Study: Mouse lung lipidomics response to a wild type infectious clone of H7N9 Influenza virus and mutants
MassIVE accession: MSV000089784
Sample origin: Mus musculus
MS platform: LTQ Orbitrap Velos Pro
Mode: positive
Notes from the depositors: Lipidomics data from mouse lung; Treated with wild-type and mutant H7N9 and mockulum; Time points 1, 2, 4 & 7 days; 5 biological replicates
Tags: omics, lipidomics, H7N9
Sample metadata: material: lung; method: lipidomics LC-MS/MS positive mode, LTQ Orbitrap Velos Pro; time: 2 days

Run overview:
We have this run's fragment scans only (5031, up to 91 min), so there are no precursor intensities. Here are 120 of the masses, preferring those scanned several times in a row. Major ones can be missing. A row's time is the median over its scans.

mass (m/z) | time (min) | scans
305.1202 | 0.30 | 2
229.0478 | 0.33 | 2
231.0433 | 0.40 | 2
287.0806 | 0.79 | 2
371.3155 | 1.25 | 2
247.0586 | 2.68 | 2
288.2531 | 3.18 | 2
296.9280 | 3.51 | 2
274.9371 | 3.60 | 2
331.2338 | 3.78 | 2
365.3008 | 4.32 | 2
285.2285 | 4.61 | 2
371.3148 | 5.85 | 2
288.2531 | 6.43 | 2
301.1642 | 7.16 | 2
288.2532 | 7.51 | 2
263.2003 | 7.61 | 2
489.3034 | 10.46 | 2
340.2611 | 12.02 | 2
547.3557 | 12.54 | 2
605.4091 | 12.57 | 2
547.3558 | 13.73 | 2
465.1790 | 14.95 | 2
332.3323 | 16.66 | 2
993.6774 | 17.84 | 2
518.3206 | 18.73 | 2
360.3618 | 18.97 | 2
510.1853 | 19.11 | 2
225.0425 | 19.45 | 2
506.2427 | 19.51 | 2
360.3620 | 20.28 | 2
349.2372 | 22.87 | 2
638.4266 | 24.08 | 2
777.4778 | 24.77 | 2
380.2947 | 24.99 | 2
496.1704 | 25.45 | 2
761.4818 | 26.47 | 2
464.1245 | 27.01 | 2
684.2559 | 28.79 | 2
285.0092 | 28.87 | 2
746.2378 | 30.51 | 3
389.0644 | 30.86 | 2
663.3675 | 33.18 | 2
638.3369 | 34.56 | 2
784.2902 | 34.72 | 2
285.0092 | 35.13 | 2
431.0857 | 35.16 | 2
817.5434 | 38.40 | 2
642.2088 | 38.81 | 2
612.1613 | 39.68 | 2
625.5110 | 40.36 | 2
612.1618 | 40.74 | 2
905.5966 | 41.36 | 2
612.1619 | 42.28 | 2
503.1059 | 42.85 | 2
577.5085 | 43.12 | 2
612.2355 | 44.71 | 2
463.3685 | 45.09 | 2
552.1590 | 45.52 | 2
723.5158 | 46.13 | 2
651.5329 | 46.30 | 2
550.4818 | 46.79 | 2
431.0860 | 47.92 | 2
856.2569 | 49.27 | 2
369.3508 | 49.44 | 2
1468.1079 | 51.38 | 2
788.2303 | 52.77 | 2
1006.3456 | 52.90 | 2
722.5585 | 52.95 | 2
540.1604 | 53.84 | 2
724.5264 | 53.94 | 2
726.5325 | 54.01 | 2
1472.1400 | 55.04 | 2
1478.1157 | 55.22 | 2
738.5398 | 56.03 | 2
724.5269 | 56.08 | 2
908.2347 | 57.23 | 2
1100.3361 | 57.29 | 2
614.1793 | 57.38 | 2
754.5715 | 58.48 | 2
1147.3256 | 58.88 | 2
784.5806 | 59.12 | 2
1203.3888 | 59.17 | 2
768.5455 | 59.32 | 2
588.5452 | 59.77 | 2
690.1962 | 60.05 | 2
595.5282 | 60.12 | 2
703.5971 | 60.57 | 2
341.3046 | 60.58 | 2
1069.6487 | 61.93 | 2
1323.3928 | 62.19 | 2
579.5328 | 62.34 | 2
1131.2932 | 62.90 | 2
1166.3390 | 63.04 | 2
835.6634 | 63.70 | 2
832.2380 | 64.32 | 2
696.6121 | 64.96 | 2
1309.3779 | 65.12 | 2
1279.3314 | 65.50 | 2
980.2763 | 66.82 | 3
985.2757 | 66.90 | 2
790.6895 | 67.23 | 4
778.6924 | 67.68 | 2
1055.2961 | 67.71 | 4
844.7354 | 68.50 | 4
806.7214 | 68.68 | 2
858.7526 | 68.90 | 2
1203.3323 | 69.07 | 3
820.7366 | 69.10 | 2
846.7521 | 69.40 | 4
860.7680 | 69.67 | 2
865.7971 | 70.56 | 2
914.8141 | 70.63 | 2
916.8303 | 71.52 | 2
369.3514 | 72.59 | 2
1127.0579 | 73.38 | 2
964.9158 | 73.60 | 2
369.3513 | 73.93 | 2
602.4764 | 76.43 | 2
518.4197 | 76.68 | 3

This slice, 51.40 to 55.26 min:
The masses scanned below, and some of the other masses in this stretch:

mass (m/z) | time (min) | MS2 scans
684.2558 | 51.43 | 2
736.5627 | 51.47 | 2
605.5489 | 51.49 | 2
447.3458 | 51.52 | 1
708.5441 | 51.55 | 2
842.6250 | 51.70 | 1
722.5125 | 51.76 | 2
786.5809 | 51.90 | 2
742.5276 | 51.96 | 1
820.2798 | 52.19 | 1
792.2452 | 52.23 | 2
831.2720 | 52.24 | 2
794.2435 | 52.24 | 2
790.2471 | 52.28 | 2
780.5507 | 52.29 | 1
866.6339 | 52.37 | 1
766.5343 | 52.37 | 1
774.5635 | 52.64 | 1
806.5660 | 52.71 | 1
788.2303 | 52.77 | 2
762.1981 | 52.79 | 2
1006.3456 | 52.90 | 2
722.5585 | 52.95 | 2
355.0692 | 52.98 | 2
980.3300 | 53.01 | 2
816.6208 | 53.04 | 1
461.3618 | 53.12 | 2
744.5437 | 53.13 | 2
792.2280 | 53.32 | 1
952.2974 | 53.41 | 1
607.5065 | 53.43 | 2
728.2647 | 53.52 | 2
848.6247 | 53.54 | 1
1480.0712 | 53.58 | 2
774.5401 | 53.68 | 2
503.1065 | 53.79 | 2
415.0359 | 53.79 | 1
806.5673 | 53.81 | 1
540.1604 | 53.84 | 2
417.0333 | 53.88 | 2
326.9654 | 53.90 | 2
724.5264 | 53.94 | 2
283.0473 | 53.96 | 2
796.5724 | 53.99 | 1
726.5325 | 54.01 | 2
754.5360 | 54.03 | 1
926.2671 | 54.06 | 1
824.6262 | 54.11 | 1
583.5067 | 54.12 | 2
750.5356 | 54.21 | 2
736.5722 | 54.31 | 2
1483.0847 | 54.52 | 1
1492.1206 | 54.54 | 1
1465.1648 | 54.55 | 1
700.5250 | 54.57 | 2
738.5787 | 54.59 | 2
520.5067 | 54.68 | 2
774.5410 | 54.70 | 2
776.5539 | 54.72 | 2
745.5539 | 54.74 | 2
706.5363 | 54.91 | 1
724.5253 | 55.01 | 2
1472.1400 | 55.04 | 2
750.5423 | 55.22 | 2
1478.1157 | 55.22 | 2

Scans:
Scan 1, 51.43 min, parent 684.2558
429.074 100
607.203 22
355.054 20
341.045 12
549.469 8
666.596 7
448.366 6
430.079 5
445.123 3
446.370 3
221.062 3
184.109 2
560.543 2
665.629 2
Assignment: Reads as siloxane background ion. A better scan would help confirm this. Confidence 0.93.

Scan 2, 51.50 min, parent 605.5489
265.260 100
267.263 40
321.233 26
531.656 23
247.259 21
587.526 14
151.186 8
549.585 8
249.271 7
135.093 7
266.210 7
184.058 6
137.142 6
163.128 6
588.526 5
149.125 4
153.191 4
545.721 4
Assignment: The ion is C39H73O4+. A better scan would help confirm this.

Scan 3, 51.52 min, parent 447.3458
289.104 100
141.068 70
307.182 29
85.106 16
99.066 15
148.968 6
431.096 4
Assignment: Ion formula probably C28H47O4+. Some main peaks are unassigned, so the spectrum may be mixed.

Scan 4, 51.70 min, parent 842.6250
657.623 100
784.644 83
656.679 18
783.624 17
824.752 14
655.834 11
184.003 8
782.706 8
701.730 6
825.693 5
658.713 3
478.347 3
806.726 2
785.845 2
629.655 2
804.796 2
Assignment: Tentatively the lipid PS 41:1 (C47H90NO10P, [M+H-H2O]+).

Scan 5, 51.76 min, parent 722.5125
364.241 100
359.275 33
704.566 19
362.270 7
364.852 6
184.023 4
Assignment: The ion is C41H73NO7P+. A better scan would help confirm this. Confidence 0.98.
Peak assignments:
  362.270: C22H36NO3+

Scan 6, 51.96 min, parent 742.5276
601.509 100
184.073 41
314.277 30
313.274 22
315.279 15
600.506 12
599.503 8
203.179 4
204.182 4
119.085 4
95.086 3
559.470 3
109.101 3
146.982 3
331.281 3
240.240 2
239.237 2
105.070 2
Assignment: Ion formula probably C41H75NO8P+. Confidence 0.88. Class: Glycerophospholipids. What was isolated is the M+2 isotope of that ion.

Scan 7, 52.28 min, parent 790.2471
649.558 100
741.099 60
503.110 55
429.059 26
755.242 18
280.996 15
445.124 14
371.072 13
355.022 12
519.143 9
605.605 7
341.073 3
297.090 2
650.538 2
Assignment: Reads as siloxane background ion. A better scan would help confirm this. Confidence 0.93.

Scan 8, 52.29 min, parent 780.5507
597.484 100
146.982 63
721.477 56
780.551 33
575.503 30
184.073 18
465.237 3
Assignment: Ion C42H80NNaO8P+, likely [M+Na]+ of C42H80NO8P; structure open. Confidence 0.83.
Peak assignments:
  146.982: C2H5NaO4P+
  721.477: C39H71NaO8P+
  780.551: C42H80NNaO8P+ precursor

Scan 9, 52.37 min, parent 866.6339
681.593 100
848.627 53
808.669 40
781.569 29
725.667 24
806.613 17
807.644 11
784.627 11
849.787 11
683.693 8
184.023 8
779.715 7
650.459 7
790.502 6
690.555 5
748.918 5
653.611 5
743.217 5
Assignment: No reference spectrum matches. No confident formula. Mass differences fit H2O to 848.627, C2H4O2 to 806.613.

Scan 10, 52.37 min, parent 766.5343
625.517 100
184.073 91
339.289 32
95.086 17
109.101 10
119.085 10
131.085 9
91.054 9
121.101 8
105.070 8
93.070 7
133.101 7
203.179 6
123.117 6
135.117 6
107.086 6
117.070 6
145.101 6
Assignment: The ion is C43H77NO8P+. Confidence 0.99. Class: Glycerophospholipids.
Peak assignments:
  91.054: C7H7+
  93.070: C7H9+
  95.086: C7H11+
  105.070: C8H9+
  107.086: C8H11+
  109.101: C8H13+
  117.070: C9H9+
  119.085: C9H11+
  121.101: C9H13+
  123.117: C9H15+
  131.085: C10H11+
  133.101: C10H13+
  135.117: C10H15+
  145.101: C11H13+
  184.073: C5H15NO4P+
  203.179: C15H23+
  339.289: C21H39O3+

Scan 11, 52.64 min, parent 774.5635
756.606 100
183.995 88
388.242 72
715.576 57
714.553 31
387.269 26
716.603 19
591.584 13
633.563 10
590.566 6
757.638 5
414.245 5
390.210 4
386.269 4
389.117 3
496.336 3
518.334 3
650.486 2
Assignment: Ion formula probably C42H81NO9P+.

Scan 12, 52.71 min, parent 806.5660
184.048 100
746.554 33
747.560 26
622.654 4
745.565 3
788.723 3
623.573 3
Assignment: Ion formula probably C46H81NO8P+. A better scan would help confirm this. Some main peaks are unassigned, so the spectrum may be mixed.

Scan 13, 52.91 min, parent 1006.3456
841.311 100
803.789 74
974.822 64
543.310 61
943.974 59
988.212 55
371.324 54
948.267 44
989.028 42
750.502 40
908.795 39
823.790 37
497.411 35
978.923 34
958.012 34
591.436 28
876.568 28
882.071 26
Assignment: Ion formula probably C37H67N7O17P3S+. A better scan would help confirm this. Some main peaks are unassigned, so the spectrum may be mixed.

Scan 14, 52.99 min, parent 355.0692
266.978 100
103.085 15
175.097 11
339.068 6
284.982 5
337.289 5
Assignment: Reads as siloxane background ion. A better scan would help confirm this. Confidence 0.93.

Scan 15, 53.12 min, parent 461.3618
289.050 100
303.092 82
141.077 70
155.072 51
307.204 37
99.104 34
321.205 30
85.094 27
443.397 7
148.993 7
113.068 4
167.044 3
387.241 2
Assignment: Ion formula probably C29H49O4+. A better scan would help confirm this. Some main peaks are unassigned, so the spectrum may be mixed.

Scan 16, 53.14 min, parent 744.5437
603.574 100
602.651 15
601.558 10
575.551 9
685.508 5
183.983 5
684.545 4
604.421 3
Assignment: Ion formula probably C41H77NO8P+. What was isolated is the M+2 isotope of that ion.

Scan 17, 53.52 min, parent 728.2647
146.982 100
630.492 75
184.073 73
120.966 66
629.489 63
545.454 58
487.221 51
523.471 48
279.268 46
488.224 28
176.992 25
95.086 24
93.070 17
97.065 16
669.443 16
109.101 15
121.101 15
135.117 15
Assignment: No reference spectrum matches. No confident formula. Fragments with one fitting formula: 135.117 C10H15+, 121.101 C9H13+, 109.101 C8H13+, 97.065 C6H9O+, 95.086 C7H11+, 93.070 C7H9+.

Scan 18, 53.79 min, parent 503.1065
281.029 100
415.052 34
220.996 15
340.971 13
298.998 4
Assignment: Reads as siloxane background ion. A better scan would help confirm this. Confidence 0.93.

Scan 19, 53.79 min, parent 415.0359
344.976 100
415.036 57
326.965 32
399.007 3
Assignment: Reads as inorganic or metal-containing ion. Confidence 0.80.

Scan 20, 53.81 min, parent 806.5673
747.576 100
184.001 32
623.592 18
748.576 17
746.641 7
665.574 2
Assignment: Ion formula probably C46H81NO8P+.

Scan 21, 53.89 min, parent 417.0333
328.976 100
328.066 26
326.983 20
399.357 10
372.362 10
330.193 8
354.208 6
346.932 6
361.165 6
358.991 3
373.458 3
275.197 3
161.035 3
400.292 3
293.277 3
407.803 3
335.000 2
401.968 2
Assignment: Ion formula probably C23H14O4PS+. A better scan would help confirm this. Some main peaks are unassigned, so the spectrum may be mixed.

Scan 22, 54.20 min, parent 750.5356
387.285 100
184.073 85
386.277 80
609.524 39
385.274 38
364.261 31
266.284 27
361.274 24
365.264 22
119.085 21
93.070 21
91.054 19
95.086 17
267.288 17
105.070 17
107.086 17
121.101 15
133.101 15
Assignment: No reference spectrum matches. No confident formula. Fragments with one fitting formula: 133.101 C10H13+, 121.101 C9H13+, 119.085 C9H11+, 107.086 C8H11+, 105.070 C8H9+, 95.086 C7H11+, 93.070 C7H9+, 91.054 C7H7+. Possible markers: 91.054 (benzyl or tropylium).

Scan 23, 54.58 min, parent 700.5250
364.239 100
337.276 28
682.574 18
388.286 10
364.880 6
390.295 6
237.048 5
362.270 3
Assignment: Ion formula probably C39H75NO7P+. Confidence 0.86. Class: Glycerophospholipids.
Peak assignments:
  337.276: C24H35N+•

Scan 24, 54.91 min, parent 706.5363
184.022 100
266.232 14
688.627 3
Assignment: Ion formula probably C38H77NO8P+. A better scan would help confirm this.

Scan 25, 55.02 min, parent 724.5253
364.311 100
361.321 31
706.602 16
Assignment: The ion is C41H75NO7P+. Confidence 0.98. Class: Glycerophospholipids. A better scan would help confirm this.

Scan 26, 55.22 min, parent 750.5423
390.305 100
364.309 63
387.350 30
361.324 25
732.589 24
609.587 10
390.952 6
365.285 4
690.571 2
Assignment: The ion is C43H77NO7P+. Confidence 0.96. Class: Glycerophospholipids. A better scan would help confirm this.
Peak assignments:
  387.350: C26H45NO+•

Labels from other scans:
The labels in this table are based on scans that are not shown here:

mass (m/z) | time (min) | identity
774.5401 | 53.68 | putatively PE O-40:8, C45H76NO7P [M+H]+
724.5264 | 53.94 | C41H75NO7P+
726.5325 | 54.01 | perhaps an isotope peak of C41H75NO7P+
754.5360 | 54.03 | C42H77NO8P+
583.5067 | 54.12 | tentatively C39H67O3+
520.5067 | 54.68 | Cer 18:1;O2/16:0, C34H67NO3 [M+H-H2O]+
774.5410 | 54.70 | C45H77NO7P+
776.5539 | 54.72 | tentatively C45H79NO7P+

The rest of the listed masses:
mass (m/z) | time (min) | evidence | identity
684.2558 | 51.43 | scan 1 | probably a siloxane background ion
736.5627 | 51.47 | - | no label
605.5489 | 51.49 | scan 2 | probably C39H73O4+
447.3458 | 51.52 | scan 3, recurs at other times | tentatively C28H47O4+ (the spectrum may be mixed) (perhaps background, or a peak's tail)
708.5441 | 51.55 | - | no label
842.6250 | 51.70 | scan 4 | tentatively PS 41:1, C47H90NO10P [M+H-H2O]+
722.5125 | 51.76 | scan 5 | probably C41H73NO7P+
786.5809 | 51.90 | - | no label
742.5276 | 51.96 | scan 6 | perhaps an isotope peak of C41H75NO8P+
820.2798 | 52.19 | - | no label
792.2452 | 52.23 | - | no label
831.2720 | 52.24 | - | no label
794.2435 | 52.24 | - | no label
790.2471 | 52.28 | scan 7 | probably a siloxane background ion
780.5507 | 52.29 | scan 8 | probably C42H80NO8P [M+Na]+
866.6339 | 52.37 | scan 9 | no label
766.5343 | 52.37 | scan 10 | C43H77NO8P+
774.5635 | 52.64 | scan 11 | tentatively C42H81NO9P+
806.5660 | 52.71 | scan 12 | tentatively C46H81NO8P+ (the spectrum may be mixed)
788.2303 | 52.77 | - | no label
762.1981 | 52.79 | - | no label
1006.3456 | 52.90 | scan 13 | tentatively C37H67N7O17P3S+ (the spectrum may be mixed)
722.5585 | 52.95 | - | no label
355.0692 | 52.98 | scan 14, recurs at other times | probably a siloxane background ion (perhaps background, or a peak's tail)
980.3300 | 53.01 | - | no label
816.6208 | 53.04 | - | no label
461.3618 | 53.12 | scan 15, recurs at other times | tentatively C29H49O4+ (the spectrum may be mixed) (perhaps background, or a peak's tail)
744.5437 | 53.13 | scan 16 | perhaps an isotope peak of C41H77NO8P+
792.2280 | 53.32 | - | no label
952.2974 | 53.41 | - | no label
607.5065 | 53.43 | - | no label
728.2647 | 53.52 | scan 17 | no label
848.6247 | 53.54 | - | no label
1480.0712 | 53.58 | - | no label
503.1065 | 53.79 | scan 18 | probably a siloxane background ion
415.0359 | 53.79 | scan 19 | probably an inorganic or metal-containing ion
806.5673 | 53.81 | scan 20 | tentatively C46H81NO8P+
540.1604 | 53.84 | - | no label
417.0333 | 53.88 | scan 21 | tentatively C23H14O4PS+ (the spectrum may be mixed)
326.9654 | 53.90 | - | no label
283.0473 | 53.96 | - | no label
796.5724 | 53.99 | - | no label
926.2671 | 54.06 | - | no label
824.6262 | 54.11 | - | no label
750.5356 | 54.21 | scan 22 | no label
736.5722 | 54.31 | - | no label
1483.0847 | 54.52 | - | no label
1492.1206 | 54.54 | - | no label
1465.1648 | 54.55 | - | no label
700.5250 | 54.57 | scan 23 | tentatively C39H75NO7P+
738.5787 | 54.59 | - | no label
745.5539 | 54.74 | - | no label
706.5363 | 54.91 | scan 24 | tentatively C38H77NO8P+
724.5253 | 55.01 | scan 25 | probably C41H75NO7P+
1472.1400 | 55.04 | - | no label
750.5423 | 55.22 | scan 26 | probably C43H77NO7P+
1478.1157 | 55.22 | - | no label